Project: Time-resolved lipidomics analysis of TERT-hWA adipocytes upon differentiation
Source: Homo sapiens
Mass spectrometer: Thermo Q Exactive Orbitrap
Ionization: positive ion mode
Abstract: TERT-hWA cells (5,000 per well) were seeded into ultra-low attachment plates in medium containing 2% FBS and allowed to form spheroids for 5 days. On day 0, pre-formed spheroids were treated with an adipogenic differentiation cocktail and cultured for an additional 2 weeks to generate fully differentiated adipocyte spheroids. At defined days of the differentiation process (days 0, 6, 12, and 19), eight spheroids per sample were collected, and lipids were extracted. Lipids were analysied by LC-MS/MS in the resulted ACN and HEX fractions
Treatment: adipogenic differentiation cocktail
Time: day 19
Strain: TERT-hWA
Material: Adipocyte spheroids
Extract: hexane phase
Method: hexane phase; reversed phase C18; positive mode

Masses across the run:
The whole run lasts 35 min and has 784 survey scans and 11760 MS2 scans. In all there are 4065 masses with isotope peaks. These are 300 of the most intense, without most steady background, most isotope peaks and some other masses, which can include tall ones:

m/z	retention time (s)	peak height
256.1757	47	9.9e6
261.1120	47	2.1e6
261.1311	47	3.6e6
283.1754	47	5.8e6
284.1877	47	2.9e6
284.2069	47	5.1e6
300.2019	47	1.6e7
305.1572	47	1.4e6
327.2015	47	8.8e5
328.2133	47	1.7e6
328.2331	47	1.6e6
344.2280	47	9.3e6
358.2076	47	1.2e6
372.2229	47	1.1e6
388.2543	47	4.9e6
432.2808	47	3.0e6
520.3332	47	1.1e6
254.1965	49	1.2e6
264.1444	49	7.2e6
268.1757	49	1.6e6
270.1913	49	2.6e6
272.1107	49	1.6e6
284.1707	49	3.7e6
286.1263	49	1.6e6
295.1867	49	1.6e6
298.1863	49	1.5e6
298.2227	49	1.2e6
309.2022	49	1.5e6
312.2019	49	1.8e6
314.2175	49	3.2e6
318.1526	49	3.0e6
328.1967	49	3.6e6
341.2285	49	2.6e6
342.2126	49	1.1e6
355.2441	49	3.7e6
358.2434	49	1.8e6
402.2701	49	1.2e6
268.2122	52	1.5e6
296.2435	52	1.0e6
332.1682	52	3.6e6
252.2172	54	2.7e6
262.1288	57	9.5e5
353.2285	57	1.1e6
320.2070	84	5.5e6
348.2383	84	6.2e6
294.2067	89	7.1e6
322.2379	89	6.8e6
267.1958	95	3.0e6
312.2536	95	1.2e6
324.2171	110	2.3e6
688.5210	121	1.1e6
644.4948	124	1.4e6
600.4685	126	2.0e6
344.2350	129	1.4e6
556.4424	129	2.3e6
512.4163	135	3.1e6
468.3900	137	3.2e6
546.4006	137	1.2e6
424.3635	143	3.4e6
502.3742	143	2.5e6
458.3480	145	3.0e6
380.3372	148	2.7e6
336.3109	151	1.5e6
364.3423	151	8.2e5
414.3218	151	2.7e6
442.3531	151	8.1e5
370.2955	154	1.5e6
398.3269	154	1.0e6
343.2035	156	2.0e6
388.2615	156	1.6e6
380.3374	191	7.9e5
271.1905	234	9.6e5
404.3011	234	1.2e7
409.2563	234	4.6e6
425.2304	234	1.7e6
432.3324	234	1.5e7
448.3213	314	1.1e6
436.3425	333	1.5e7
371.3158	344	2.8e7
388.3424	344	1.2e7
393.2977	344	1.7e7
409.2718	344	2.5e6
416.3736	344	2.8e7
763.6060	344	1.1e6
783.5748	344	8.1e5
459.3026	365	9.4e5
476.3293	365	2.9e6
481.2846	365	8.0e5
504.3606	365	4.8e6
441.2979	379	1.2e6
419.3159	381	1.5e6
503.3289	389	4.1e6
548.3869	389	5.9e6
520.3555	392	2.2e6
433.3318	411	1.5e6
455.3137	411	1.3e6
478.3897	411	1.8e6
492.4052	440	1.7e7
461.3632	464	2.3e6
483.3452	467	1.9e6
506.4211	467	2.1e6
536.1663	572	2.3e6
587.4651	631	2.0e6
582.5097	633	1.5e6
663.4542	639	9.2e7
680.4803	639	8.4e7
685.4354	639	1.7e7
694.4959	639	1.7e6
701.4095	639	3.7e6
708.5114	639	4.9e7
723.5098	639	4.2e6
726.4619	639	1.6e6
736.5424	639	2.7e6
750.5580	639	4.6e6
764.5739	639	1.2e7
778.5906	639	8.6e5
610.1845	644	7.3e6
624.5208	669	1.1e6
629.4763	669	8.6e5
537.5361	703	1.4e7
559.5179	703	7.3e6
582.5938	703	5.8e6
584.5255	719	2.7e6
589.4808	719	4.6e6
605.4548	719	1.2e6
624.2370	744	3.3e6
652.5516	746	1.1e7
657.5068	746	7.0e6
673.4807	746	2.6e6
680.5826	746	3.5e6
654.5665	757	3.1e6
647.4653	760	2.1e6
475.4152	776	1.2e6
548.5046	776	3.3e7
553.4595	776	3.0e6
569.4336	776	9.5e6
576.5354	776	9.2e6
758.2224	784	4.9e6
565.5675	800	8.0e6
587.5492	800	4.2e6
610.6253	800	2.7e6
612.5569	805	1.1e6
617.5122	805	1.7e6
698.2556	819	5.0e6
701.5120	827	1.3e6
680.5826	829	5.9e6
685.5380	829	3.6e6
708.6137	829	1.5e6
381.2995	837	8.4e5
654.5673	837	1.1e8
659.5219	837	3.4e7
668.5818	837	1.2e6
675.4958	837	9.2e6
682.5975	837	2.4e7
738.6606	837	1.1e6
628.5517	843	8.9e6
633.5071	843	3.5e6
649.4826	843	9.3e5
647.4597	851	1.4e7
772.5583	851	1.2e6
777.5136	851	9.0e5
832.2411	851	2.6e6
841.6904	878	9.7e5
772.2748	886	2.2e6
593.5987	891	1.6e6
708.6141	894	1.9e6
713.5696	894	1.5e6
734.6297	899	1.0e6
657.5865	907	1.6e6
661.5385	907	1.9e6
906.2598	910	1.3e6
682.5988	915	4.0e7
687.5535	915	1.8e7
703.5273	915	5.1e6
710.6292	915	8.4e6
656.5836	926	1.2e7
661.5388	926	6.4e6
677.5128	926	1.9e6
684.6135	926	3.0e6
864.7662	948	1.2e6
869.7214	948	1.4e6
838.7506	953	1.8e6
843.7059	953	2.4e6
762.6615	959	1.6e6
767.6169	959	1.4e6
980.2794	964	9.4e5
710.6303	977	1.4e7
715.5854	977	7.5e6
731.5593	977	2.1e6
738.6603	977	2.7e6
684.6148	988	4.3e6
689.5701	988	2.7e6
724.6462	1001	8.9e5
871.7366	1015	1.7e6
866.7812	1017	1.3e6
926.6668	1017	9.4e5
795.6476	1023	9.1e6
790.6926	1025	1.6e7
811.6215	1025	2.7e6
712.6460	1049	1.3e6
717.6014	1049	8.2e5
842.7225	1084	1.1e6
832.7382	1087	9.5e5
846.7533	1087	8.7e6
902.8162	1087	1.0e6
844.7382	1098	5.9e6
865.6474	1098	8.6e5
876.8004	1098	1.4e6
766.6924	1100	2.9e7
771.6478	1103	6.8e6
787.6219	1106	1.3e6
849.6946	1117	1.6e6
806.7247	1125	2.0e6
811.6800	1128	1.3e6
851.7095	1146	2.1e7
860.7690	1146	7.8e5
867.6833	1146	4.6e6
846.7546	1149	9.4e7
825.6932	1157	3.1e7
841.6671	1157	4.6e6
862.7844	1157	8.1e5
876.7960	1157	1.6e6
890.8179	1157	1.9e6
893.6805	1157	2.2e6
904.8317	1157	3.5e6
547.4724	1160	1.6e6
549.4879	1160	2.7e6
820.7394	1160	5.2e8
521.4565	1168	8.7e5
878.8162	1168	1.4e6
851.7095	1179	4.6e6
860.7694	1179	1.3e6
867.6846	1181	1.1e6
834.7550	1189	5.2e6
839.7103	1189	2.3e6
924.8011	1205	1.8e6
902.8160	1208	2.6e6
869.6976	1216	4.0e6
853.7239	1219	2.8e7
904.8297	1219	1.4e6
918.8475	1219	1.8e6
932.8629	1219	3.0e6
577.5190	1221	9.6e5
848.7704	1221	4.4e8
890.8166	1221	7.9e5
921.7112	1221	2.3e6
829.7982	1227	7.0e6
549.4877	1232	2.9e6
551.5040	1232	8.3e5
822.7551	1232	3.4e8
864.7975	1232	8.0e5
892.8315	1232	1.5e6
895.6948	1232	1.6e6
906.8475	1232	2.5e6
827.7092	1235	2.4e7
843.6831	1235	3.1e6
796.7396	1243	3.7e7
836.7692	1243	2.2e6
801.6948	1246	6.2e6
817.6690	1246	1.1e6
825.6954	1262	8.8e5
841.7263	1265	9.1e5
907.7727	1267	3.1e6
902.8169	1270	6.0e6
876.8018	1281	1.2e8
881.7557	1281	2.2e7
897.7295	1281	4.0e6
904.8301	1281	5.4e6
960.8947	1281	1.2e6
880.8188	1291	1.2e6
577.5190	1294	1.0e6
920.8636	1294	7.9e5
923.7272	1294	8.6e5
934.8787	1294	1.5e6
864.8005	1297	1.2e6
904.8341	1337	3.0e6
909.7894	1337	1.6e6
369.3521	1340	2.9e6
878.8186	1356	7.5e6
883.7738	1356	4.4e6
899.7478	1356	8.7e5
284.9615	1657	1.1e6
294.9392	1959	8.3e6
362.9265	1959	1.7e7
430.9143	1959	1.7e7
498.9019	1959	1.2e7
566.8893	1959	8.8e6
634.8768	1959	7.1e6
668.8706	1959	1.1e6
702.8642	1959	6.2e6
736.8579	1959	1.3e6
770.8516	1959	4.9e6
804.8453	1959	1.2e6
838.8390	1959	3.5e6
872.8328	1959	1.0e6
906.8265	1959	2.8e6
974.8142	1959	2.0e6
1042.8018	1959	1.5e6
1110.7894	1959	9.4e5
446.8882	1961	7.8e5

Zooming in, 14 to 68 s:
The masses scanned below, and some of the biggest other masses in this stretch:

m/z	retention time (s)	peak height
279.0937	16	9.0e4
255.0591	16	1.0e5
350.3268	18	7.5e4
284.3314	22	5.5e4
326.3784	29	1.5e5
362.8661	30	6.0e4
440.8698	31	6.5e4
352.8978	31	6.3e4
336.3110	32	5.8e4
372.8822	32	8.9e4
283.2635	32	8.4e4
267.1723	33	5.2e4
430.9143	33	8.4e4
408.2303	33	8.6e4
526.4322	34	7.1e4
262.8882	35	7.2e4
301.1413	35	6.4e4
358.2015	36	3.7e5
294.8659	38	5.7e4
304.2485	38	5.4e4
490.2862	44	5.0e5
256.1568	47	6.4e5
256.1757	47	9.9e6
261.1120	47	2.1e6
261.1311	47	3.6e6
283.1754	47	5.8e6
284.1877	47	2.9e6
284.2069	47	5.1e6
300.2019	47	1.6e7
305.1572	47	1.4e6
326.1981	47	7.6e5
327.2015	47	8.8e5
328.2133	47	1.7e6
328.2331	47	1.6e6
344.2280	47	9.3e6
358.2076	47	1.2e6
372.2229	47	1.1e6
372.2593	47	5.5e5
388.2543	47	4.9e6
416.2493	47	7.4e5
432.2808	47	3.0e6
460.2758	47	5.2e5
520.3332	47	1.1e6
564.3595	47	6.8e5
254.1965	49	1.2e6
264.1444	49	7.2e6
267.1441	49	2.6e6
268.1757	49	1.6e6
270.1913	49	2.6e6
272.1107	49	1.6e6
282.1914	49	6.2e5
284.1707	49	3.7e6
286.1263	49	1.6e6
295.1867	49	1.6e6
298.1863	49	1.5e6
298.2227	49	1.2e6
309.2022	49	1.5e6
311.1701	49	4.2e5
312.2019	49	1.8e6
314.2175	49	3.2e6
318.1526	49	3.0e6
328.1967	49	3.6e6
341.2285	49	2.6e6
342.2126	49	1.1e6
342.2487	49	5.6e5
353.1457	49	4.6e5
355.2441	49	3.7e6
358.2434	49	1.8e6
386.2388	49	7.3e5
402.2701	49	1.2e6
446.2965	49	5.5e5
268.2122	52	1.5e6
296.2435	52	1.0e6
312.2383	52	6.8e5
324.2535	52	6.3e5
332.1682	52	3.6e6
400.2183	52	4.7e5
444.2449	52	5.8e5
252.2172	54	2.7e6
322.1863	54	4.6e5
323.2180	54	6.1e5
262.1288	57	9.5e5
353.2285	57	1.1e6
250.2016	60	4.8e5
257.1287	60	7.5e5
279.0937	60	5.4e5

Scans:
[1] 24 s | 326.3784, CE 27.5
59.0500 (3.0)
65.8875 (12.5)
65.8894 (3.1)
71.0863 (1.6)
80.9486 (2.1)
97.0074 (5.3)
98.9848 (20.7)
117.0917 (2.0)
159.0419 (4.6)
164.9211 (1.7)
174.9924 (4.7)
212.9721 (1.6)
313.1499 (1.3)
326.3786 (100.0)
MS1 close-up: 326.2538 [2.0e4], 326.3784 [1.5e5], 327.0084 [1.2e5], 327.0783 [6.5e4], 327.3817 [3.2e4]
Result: Tentative composition C22H48N+. The call may need more than this one scan.

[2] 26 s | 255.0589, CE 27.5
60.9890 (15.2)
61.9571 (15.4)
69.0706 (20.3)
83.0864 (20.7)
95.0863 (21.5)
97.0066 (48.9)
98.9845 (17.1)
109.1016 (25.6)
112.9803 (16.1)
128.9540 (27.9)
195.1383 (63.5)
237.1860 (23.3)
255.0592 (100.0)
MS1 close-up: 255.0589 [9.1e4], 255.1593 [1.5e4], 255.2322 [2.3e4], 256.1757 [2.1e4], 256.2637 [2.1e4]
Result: Unknown.

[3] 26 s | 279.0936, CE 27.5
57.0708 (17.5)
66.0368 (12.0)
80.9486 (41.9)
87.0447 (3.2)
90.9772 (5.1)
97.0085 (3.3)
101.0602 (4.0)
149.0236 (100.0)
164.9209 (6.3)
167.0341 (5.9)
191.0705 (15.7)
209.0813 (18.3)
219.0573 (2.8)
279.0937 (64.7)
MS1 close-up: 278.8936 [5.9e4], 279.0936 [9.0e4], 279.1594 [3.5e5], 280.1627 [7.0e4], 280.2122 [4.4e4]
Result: Tentative composition C18H16OP+. Some main peaks are unassigned, so the spectrum may be mixed. The spectrum may be mixed.

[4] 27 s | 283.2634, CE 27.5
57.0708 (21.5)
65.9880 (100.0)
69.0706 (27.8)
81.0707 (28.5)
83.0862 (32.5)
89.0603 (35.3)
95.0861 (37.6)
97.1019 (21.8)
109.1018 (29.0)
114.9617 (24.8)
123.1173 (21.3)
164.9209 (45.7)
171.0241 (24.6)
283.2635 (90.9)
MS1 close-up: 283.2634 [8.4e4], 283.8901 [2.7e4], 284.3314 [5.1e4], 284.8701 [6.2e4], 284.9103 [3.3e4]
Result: Likely formula C18H34O2 ([M+H]+, ion C18H35O2+).
Peak formulas, by exact mass: 57.0708 C4H9+; 69.0706 C5H9+; 81.0707 C6H9+; 83.0862 C6H11+; 95.0861 C7H11+; 97.1019 C7H13+; 109.1018 C8H13+; 123.1173 C9H15+; 283.2635 C18H35O2+ precursor

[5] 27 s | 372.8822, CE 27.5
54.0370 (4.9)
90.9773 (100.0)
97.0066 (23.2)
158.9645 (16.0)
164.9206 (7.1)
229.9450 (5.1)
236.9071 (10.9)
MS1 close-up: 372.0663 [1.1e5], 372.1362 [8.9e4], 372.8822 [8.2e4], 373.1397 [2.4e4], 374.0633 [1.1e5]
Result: Likely inorganic or metal-containing ion.

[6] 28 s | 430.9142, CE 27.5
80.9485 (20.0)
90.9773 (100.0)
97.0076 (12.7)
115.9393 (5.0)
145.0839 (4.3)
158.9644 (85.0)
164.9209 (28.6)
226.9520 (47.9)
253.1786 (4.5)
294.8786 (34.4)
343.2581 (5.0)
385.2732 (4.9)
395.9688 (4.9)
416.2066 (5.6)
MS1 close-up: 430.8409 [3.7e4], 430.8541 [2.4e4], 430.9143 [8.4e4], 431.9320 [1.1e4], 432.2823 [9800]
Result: Likely salt cluster ion.

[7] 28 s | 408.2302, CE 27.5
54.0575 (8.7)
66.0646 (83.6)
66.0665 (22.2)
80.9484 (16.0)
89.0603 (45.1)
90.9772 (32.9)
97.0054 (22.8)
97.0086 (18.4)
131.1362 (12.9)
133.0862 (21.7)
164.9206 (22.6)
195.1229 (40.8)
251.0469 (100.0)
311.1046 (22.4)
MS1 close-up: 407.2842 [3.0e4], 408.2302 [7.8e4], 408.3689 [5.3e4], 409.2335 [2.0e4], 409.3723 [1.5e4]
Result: By mass alone: 133.0862 C6H13O3+, 89.0603 C4H9O2+. The spectrum may be mixed.

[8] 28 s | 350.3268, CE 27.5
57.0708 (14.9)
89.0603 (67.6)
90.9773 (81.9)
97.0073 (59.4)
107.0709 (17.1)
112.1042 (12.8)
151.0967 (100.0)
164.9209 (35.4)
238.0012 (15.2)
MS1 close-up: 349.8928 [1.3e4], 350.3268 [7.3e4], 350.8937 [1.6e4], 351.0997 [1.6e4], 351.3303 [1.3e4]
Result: [M+NH4]+ of C19H40O4; a weak lead is 2-[2-(2-tridecoxyethoxy)ethoxy]ethanol, CCCCCCCCCCCCCOCCOCCOCCO or something close to it. Some main peaks are unassigned, so the spectrum may be mixed.

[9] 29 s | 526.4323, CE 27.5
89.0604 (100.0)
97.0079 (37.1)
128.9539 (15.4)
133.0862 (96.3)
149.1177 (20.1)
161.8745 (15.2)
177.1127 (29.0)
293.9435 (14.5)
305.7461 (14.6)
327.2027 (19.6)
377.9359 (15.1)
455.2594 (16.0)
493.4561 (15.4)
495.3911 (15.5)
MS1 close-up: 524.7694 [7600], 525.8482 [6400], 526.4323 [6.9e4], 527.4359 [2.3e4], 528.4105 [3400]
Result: Likely formula C27H56O8 ([M+NH4]+, ion C27H60NO8+). A better scan would help confirm this.
Peak formulas, by exact mass: 149.1177 C7H17O3+; 327.2027 C14H31O8+; 495.3911 C26H55O8+ (CH5N lost)
Structure candidates for C27H56O8 [M+NH4]+, most likely first: 0.32 CCCCCCCCCCCCCOCCOCCOCCOCCOCCOCCOCCO; 0.04 CC(C)CCCCCCCCCCOCCOCCOCCOCCOCCOCCOCCO; 0.64 something else

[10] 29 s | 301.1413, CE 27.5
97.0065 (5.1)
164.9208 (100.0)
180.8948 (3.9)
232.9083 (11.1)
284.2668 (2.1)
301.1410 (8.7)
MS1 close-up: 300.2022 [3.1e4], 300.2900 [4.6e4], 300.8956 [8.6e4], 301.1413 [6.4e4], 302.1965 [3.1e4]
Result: Ion formula C16H22NaO4+; adduct and structure open. Another ion of the same compound would help confirm this. Some main peaks are unassigned, so the spectrum may be mixed. The spectrum may be mixed.

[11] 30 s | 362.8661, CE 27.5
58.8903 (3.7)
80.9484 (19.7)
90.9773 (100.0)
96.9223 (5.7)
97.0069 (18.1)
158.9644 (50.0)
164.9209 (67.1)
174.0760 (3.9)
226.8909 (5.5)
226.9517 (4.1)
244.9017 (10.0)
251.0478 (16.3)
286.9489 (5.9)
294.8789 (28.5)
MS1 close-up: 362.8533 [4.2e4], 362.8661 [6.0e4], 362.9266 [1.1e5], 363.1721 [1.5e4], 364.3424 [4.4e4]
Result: Likely inorganic or metal-containing ion. The spectrum may be mixed.

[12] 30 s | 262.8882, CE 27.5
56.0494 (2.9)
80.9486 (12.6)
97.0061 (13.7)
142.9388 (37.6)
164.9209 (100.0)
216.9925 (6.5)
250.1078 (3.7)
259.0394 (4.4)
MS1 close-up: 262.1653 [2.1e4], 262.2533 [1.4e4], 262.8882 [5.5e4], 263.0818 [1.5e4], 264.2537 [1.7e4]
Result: Likely inorganic or metal-containing ion.

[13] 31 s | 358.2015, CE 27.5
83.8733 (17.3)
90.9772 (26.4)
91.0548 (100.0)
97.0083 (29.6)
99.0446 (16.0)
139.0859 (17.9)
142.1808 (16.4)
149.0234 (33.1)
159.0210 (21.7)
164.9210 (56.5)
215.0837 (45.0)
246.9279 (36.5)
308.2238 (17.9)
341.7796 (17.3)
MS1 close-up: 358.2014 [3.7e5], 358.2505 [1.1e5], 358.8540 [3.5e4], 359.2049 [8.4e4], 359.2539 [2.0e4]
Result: Tentative composition C21H28NO4+. Some main peaks are unassigned, so the spectrum may be mixed.

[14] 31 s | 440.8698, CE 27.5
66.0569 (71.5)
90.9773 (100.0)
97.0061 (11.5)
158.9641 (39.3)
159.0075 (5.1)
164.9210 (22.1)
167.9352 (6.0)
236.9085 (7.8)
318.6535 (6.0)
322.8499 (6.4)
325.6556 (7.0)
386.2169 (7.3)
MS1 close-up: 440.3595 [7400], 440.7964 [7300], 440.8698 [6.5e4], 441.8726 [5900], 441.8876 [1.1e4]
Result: Likely inorganic or metal-containing ion.

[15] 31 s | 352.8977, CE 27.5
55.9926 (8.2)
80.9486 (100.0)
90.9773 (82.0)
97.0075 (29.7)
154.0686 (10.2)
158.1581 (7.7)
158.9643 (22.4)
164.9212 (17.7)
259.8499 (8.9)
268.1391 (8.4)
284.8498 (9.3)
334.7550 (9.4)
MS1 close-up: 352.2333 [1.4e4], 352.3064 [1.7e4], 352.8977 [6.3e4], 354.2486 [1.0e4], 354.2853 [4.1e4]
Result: Likely inorganic or metal-containing ion.

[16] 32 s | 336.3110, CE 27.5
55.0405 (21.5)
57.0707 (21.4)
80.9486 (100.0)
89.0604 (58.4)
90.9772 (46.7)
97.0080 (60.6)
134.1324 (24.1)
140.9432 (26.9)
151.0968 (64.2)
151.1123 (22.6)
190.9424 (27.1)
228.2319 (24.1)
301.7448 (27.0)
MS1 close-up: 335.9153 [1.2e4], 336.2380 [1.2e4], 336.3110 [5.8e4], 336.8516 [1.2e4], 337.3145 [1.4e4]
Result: Ion formula C18H42NO4+; adduct and structure open. Some main peaks are unassigned, so the spectrum may be mixed. The spectrum may be mixed.

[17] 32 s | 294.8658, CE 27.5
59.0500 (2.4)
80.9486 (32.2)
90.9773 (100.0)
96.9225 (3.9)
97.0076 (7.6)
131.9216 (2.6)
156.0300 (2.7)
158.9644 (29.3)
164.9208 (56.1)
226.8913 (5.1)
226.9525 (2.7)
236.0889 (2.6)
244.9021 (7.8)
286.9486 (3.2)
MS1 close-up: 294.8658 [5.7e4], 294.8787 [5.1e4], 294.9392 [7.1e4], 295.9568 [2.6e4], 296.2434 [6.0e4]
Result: Likely inorganic or metal-containing ion. The spectrum may be mixed.

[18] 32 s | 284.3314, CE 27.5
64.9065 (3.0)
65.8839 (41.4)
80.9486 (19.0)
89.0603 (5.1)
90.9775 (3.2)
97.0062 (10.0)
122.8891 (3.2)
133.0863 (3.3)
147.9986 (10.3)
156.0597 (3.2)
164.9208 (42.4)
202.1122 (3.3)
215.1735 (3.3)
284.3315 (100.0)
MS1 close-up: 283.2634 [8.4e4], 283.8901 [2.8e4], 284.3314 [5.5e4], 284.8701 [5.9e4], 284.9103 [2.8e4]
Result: No confident match or formula. The spectrum may be mixed.

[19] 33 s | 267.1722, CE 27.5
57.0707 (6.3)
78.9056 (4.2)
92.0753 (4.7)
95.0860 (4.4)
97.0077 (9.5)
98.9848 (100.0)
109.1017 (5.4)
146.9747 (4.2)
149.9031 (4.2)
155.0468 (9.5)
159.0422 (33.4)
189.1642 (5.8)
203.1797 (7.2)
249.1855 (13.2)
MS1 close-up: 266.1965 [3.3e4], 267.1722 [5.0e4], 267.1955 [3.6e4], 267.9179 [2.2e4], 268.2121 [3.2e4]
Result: Likely Tributyl phosphate, CCCCOP(=O)(OCCCC)OCCCC or a close isomer (C12H27O4P, [M+H]+). Likely class: Organic phosphoric acids and derivatives. The spectrum may be mixed.
Peak formulas, by exact mass: 57.0707 C4H9+; 95.0860 C7H11+; 98.9848 H4O4P+; 109.1017 C8H13+; 155.0468 C4H12O4P+
Structure candidates for C12H27O4P [M+H]+, most likely first: 0.39 Tributyl phosphate, CCCCOP(=O)(OCCCC)OCCCC; 0.04 Triisobutyl phosphate, CC(C)COP(=O)(OCC(C)C)OCC(C)C; 0.57 something else

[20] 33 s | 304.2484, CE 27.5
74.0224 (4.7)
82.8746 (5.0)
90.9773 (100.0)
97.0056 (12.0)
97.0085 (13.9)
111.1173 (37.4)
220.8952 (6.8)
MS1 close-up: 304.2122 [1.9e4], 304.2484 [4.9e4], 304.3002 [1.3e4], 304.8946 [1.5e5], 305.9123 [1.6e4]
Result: Ion formula C16H34NO4+; adduct and structure open. A better scan would help confirm this. Some main peaks are unassigned, so the spectrum may be mixed. The spectrum may be mixed.

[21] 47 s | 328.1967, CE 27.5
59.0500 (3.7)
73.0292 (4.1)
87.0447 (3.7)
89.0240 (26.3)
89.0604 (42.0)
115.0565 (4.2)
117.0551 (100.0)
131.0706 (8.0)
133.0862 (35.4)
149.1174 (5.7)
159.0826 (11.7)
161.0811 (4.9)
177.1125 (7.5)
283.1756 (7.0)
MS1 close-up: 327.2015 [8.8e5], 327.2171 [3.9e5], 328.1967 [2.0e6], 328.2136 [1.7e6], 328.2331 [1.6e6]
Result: Likely formula C13H26O8 ([M+NH4]+, ion C13H30NO8+). Likely class: Carboxylic acids and derivatives.
Peak formulas, by exact mass: 73.0292 C3H5O2+; 89.0240 C3H5O3+; 89.0604 C4H9O2+; 117.0551 C5H9O3+; 131.0706 C6H11O3+; 133.0862 C6H13O3+; 149.1174 C7H17O3+; 161.0811 C7H13O4+; 177.1125 C8H17O4+; 283.1756 C12H27O7+ (CH3NO lost)
Structure candidates for C13H26O8 [M+NH4]+, most likely first: 0.33 O=COCCOCCOCCOCCOCCOCCO; 0.06 CCOC(=O)OCCOCCOCCOCCOCCO (in silico); 0.04 COC(=O)COCCOCCOCCOCCOCCO; 0.57 something else

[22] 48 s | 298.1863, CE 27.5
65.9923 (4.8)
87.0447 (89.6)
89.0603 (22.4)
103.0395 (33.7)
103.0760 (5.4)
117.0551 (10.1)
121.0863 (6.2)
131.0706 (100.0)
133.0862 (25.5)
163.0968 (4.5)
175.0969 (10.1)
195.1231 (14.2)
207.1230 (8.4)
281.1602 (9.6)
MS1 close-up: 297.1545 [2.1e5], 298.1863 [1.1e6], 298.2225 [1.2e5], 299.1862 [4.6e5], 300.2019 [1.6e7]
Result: Likely formula C12H24O7 ([M+NH4]+, ion C12H28NO7+).
Peak formulas, by exact mass: 87.0447 C4H7O2+; 89.0603 C4H9O2+; 103.0395 C4H7O3+; 103.0760 C5H11O2+; 117.0551 C5H9O3+; 121.0863 C5H13O3+; 131.0706 C6H11O3+; 133.0862 C6H13O3+; 163.0968 C7H15O4+; 195.1231 C8H19O5+; 207.1230 C9H19O5+ (C3H9NO2 lost); 281.1602 C12H25O7+ (NH3 lost)
Structure candidates for C12H24O7 [M+NH4]+, most likely first: 0.30 CCOC(=O)COCCOCCOCCOCCO; 0.70 something else

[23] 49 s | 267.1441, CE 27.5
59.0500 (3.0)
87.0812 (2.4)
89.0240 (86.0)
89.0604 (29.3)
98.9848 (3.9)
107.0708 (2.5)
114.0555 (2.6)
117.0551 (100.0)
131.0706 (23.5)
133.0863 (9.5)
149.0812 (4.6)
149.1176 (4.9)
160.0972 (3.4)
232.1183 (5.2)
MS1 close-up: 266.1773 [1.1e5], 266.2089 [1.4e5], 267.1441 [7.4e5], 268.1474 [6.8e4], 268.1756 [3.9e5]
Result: Likely formula C11H22O7 ([M+H]+, ion C11H23O7+). Likely class: Carboxylic acids and derivatives.
Peak formulas, by exact mass: 89.0240 C3H5O3+; 89.0604 C4H9O2+; 117.0551 C5H9O3+; 131.0706 C6H11O3+; 133.0863 C6H13O3+; 149.0812 C6H13O4+; 149.1176 C7H17O3+
Structure candidates for C11H22O7 [M+H]+, most likely first: 0.17 CCOC(=O)OCCOCCOCCOCCO (in silico); 0.03 CC(O)C(=O)OCCOCCOCCOCCO (in silico); 0.80 something else

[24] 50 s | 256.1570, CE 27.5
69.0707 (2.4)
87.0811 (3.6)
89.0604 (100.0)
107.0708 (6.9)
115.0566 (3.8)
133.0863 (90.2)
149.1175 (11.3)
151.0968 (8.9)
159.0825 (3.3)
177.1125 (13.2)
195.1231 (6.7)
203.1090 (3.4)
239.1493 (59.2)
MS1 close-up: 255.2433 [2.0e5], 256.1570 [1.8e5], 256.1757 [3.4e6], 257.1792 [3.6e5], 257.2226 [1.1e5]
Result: By mass alone: 149.1175 C7H17O3+, 107.0708 C4H11O3+, 89.0604 C4H9O2+. The spectrum may be mixed.

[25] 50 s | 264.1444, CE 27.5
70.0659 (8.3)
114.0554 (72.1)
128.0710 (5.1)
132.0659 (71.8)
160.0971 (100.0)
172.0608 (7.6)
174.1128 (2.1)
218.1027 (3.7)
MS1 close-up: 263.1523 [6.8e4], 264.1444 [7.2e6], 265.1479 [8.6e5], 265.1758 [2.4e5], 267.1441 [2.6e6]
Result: Tentative composition C11H22NO6+.
Peak formulas, by exact mass: 70.0659 C4H8N+; 114.0554 C5H8NO2+; 128.0710 C6H10NO2+; 132.0659 C5H10NO3+; 160.0971 C7H14NO3+

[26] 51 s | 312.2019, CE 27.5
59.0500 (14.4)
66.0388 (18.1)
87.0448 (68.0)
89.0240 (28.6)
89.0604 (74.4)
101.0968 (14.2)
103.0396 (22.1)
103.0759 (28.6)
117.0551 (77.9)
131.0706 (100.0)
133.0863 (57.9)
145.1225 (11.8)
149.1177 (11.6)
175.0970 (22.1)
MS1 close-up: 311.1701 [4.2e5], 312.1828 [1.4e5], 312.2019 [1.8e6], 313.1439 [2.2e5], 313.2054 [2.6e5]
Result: Likely formula C13H26O7 ([M+NH4]+, ion C13H30NO7+).
Peak formulas, by exact mass: 59.0500 C3H7O+; 87.0448 C4H7O2+; 89.0240 C3H5O3+; 89.0604 C4H9O2+; 101.0968 C6H13O+; 103.0396 C4H7O3+; 103.0759 C5H11O2+; 117.0551 C5H9O3+; 131.0706 C6H11O3+; 133.0863 C6H13O3+; 145.1225 C8H17O2+; 149.1177 C7H17O3+

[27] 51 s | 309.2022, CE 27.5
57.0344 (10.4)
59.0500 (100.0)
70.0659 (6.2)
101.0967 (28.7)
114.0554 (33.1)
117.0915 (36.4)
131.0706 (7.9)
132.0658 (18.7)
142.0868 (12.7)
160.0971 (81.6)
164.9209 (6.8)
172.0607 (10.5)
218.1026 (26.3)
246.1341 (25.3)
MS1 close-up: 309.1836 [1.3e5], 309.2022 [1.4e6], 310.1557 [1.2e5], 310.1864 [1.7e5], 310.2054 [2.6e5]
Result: Ion formula C13H29N2O6+; adduct and structure open. Another ion of the same compound would help confirm this.
Peak formulas, by exact mass: 57.0344 C3H5O+; 59.0500 C3H7O+; 70.0659 C4H8N+; 101.0967 C6H13O+; 114.0554 C5H8NO2+; 117.0915 C6H13O2+; 131.0706 C6H11O3+; 132.0658 C5H10NO3+; 142.0868 C7H12NO2+; 160.0971 C7H14NO3+; 246.1341 C11H20NO5+

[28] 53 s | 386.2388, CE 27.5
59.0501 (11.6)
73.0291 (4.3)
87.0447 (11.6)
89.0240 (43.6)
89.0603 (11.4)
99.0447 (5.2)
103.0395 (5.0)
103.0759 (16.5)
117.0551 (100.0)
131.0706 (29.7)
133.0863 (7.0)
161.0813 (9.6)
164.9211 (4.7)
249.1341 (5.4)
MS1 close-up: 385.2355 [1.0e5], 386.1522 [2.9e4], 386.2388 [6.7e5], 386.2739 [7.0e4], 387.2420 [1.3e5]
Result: Likely formula C16H32O9 ([M+NH4]+, ion C16H36NO9+). Likely class: Carboxylic acids and derivatives.
Peak formulas, by exact mass: 59.0501 C3H7O+; 73.0291 C3H5O2+; 87.0447 C4H7O2+; 89.0240 C3H5O3+; 89.0603 C4H9O2+; 99.0447 C5H7O2+; 103.0395 C4H7O3+; 103.0759 C5H11O2+; 117.0551 C5H9O3+; 131.0706 C6H11O3+; 133.0863 C6H13O3+; 161.0813 C7H13O4+
Structure candidates for C16H32O9 [M+NH4]+, most likely first: 0.07 CCOC(=O)COCCOCCOCCOCCOCCOCCO; 0.05 COCCOCCOCCOCCOCCOCCOCCC(=O)O; 0.03 CCOC(=O)OCCOCCOCCOCCOCCOCCOC; 0.85 something else

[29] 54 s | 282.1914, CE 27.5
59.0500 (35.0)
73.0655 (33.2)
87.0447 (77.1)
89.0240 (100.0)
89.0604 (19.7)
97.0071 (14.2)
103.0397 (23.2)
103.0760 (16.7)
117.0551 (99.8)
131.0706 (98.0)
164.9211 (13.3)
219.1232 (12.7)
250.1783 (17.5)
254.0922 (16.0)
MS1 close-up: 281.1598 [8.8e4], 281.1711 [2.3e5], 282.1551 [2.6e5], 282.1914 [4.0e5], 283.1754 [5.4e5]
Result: Likely formula C12H24O6 ([M+NH4]+, ion C12H28NO6+).
Peak formulas, by exact mass: 59.0500 C3H7O+; 73.0655 C4H9O+; 87.0447 C4H7O2+; 89.0240 C3H5O3+; 89.0604 C4H9O2+; 103.0397 C4H7O3+; 103.0760 C5H11O2+; 117.0551 C5H9O3+; 131.0706 C6H11O3+; 219.1232 C10H19O5+

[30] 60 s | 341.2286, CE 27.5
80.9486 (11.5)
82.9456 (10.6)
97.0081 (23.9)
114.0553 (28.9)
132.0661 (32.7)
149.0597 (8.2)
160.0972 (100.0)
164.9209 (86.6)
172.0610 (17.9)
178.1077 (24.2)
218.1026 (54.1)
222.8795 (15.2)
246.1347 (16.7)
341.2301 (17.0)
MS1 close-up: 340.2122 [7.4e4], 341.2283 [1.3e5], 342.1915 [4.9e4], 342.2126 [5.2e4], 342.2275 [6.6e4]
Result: Tentative composition C14H33N2O7+. Another ion of the same compound would help confirm this.
Peak formulas, by exact mass: 114.0553 C5H8NO2+; 132.0661 C5H10NO3+; 149.0597 C9H9O2+; 160.0972 C7H14NO3+; 172.0610 C7H10NO4+; 178.1077 C7H16NO4+; 246.1347 C11H20NO5+; 341.2301 C14H33N2O7+ precursor

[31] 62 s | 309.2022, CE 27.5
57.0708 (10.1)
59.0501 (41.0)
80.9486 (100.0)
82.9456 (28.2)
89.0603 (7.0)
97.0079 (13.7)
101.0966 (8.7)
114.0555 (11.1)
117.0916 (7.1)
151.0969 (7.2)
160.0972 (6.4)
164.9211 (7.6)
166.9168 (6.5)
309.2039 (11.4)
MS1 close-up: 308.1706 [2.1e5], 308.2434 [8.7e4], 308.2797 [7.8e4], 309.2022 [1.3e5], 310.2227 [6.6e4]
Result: Tentative composition C13H29N2O6+. Another ion of the same compound would help confirm this. Some main peaks are unassigned, so the spectrum may be mixed. The spectrum may be mixed.

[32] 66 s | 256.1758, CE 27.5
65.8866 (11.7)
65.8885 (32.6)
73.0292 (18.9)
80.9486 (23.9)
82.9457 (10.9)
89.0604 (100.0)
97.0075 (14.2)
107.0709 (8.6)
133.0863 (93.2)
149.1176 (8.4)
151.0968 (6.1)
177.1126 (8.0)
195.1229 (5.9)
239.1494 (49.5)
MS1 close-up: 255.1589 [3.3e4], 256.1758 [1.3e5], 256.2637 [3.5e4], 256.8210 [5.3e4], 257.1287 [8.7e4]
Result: [M+NH4]+ of C10H22O6, probably pentaethylene glycol, OCCOCCOCCOCCOCCO. Likely class: Organooxygen compounds. The spectrum may be mixed.
Peak formulas, by exact mass: 73.0292 C3H5O2+; 89.0604 C4H9O2+ (*CCOCCO); 107.0709 C4H11O3+ (*OCCOCCO); 133.0863 C6H13O3+ (*CCOCCOCCO); 149.1176 C7H17O3+; 151.0968 C6H15O4+ (*OCCOCCOCCO); 177.1126 C8H17O4+ (*CCOCCOCCOCCO); 195.1229 C8H19O5+ (*OCCOCCOCCOCCO); 239.1494 C10H23O6+ (NH3 lost)
Structure candidates for C10H22O6 [M+NH4]+, most likely first: 0.87 pentaethylene glycol, OCCOCCOCCOCCOCCO; 0.13 something else

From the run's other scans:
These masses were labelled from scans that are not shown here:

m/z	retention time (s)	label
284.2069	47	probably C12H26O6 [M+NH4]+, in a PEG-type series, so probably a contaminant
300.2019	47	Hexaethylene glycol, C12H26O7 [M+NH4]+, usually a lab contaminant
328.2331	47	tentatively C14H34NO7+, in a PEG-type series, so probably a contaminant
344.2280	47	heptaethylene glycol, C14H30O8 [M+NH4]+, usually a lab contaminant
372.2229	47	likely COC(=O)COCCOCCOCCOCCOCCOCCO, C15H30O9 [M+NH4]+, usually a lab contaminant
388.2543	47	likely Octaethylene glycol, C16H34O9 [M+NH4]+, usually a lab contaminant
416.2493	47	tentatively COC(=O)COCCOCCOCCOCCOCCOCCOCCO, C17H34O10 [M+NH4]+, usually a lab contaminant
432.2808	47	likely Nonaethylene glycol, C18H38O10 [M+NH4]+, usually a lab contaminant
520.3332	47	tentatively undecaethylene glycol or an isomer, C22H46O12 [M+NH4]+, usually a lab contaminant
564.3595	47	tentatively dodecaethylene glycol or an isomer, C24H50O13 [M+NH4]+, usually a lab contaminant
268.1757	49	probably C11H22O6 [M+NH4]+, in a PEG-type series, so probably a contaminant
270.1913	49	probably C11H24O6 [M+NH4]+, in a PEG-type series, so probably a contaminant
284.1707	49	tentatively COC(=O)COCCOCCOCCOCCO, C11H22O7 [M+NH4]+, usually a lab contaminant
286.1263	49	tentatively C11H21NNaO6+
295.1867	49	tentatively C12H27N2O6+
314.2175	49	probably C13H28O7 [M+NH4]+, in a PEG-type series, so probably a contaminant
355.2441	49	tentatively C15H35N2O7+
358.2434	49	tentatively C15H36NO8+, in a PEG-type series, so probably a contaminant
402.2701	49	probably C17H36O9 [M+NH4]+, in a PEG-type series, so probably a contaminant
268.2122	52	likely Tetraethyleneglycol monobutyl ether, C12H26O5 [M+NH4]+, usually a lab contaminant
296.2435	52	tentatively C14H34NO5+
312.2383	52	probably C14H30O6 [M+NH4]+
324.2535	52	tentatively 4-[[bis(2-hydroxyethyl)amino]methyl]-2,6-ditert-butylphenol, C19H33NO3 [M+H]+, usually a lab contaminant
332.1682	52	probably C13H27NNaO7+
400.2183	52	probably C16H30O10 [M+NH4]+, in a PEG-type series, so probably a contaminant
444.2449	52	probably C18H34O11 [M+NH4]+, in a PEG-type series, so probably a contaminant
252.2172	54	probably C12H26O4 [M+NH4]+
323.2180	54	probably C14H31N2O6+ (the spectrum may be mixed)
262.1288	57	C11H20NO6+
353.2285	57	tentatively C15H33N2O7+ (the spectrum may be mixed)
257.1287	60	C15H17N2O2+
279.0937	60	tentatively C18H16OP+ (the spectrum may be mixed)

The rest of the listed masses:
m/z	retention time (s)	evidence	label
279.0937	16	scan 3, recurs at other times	tentatively C18H16OP+ (the spectrum may be mixed) (perhaps background, or a peak's tail)
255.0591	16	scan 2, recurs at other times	unknown (perhaps background, or a peak's tail)
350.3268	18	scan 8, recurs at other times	tentatively 2-[2-(2-tridecoxyethoxy)ethoxy]ethanol or an isomer, C19H40O4 [M+NH4]+ (the spectrum may be mixed), usually a lab contaminant (perhaps background, or a peak's tail)
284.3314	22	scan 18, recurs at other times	unknown (perhaps background, or a peak's tail)
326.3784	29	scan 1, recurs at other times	tentatively C22H48N+ (perhaps background, or a peak's tail)
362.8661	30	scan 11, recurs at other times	probably an inorganic or metal-containing ion (perhaps background, or a peak's tail)
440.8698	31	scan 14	probably an inorganic or metal-containing ion
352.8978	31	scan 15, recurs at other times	probably an inorganic or metal-containing ion (perhaps background, or a peak's tail)
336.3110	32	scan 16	probably C18H42NO4+ (the spectrum may be mixed)
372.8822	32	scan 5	probably an inorganic or metal-containing ion
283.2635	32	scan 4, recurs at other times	probably C18H34O2 [M+H]+ (perhaps background, or a peak's tail)
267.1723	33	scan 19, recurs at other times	likely Tributyl phosphate or an isomer, C12H27O4P [M+H]+ (the spectrum may be mixed), usually a lab contaminant (perhaps background, or a peak's tail)
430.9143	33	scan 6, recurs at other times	probably a salt cluster ion (perhaps background, or a peak's tail)
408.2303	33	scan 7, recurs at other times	unknown (perhaps background, or a peak's tail)
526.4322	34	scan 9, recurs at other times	probably C27H56O8 [M+NH4]+ (perhaps background, or a peak's tail)
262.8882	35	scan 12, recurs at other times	probably an inorganic or metal-containing ion (perhaps background, or a peak's tail)
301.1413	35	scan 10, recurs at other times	probably C16H22NaO4+ (the spectrum may be mixed) (perhaps background, or a peak's tail)
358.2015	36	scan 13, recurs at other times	tentatively C21H28NO4+ (the spectrum may be mixed) (perhaps background, or a peak's tail)
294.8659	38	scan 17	probably an inorganic or metal-containing ion
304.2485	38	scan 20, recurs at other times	probably C16H34NO4+ (the spectrum may be mixed) (perhaps background, or a peak's tail)
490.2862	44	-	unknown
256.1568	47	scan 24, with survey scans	probably an isotope peak of 254.1601
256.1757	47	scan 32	likely pentaethylene glycol, C10H22O6 [M+NH4]+ (the spectrum may be mixed), usually a lab contaminant
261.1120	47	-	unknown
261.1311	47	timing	probably [M+Na]+ of the molecule that gives 256.1757 (likely pentaethylene glycol), usually a lab contaminant
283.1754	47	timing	probably [M+H]+ of the molecule that gives 300.2019 (Hexaethylene glycol), usually a lab contaminant
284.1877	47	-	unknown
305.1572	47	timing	probably [M+Na]+ of the molecule that gives 300.2019 (Hexaethylene glycol), usually a lab contaminant
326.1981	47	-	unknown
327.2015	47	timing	probably [M+H]+ of the molecule that gives 344.2280 (heptaethylene glycol), usually a lab contaminant
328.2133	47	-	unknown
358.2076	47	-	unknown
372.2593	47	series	likely an ethoxylated polymer, in a series 44.026 Da apart in neutral mass
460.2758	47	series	likely an ethoxylated polymer, in a series 44.026 Da apart in neutral mass
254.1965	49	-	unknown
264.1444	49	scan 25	tentatively C11H22NO6+
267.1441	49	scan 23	probably C11H22O7 [M+H]+
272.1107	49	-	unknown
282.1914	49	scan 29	probably C12H24O6 [M+NH4]+
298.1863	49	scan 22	probably C12H24O7 [M+NH4]+, in a PEG-type series, so probably a contaminant
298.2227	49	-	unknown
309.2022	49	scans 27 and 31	probably C13H29N2O6+
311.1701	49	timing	probably [M+H]+ of the molecule that gives 328.1967 (C13H26O8), in a PEG-type series, so probably a contaminant
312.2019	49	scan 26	probably C13H26O7 [M+NH4]+, in a PEG-type series, so probably a contaminant
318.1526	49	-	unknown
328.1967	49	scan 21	probably C13H26O8 [M+NH4]+, in a PEG-type series, so probably a contaminant
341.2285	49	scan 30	tentatively C14H33N2O7+
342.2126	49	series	likely an ethoxylated polymer, in a series 44.026 Da apart in neutral mass
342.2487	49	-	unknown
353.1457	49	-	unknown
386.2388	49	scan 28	probably C16H32O9 [M+NH4]+, in a PEG-type series, so probably a contaminant
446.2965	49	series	likely an ethoxylated polymer, in a series 44.026 Da apart in neutral mass
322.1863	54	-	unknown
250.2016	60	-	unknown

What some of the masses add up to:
- At 47 s, 2 masses probably come from one molecule, likely pentaethylene glycol (C10H22O6), usually a lab contaminant: 256.1757 [M+NH4]+ and 261.1311 [M+Na]+.
- At 47 s, 3 masses probably come from one molecule, Hexaethylene glycol (C12H26O7), usually a lab contaminant: 300.2019 [M+NH4]+, 283.1754 [M+H]+ and 305.1572 [M+Na]+.
- At 47 s, 2 masses probably come from one molecule, heptaethylene glycol (C14H30O8), usually a lab contaminant: 344.2280 [M+NH4]+ and 327.2015 [M+H]+.
- At 49 s, 2 masses probably come from one molecule, C13H26O8, in a PEG-type series, so probably a contaminant: 328.1967 [M+NH4]+ and 311.1701 [M+H]+.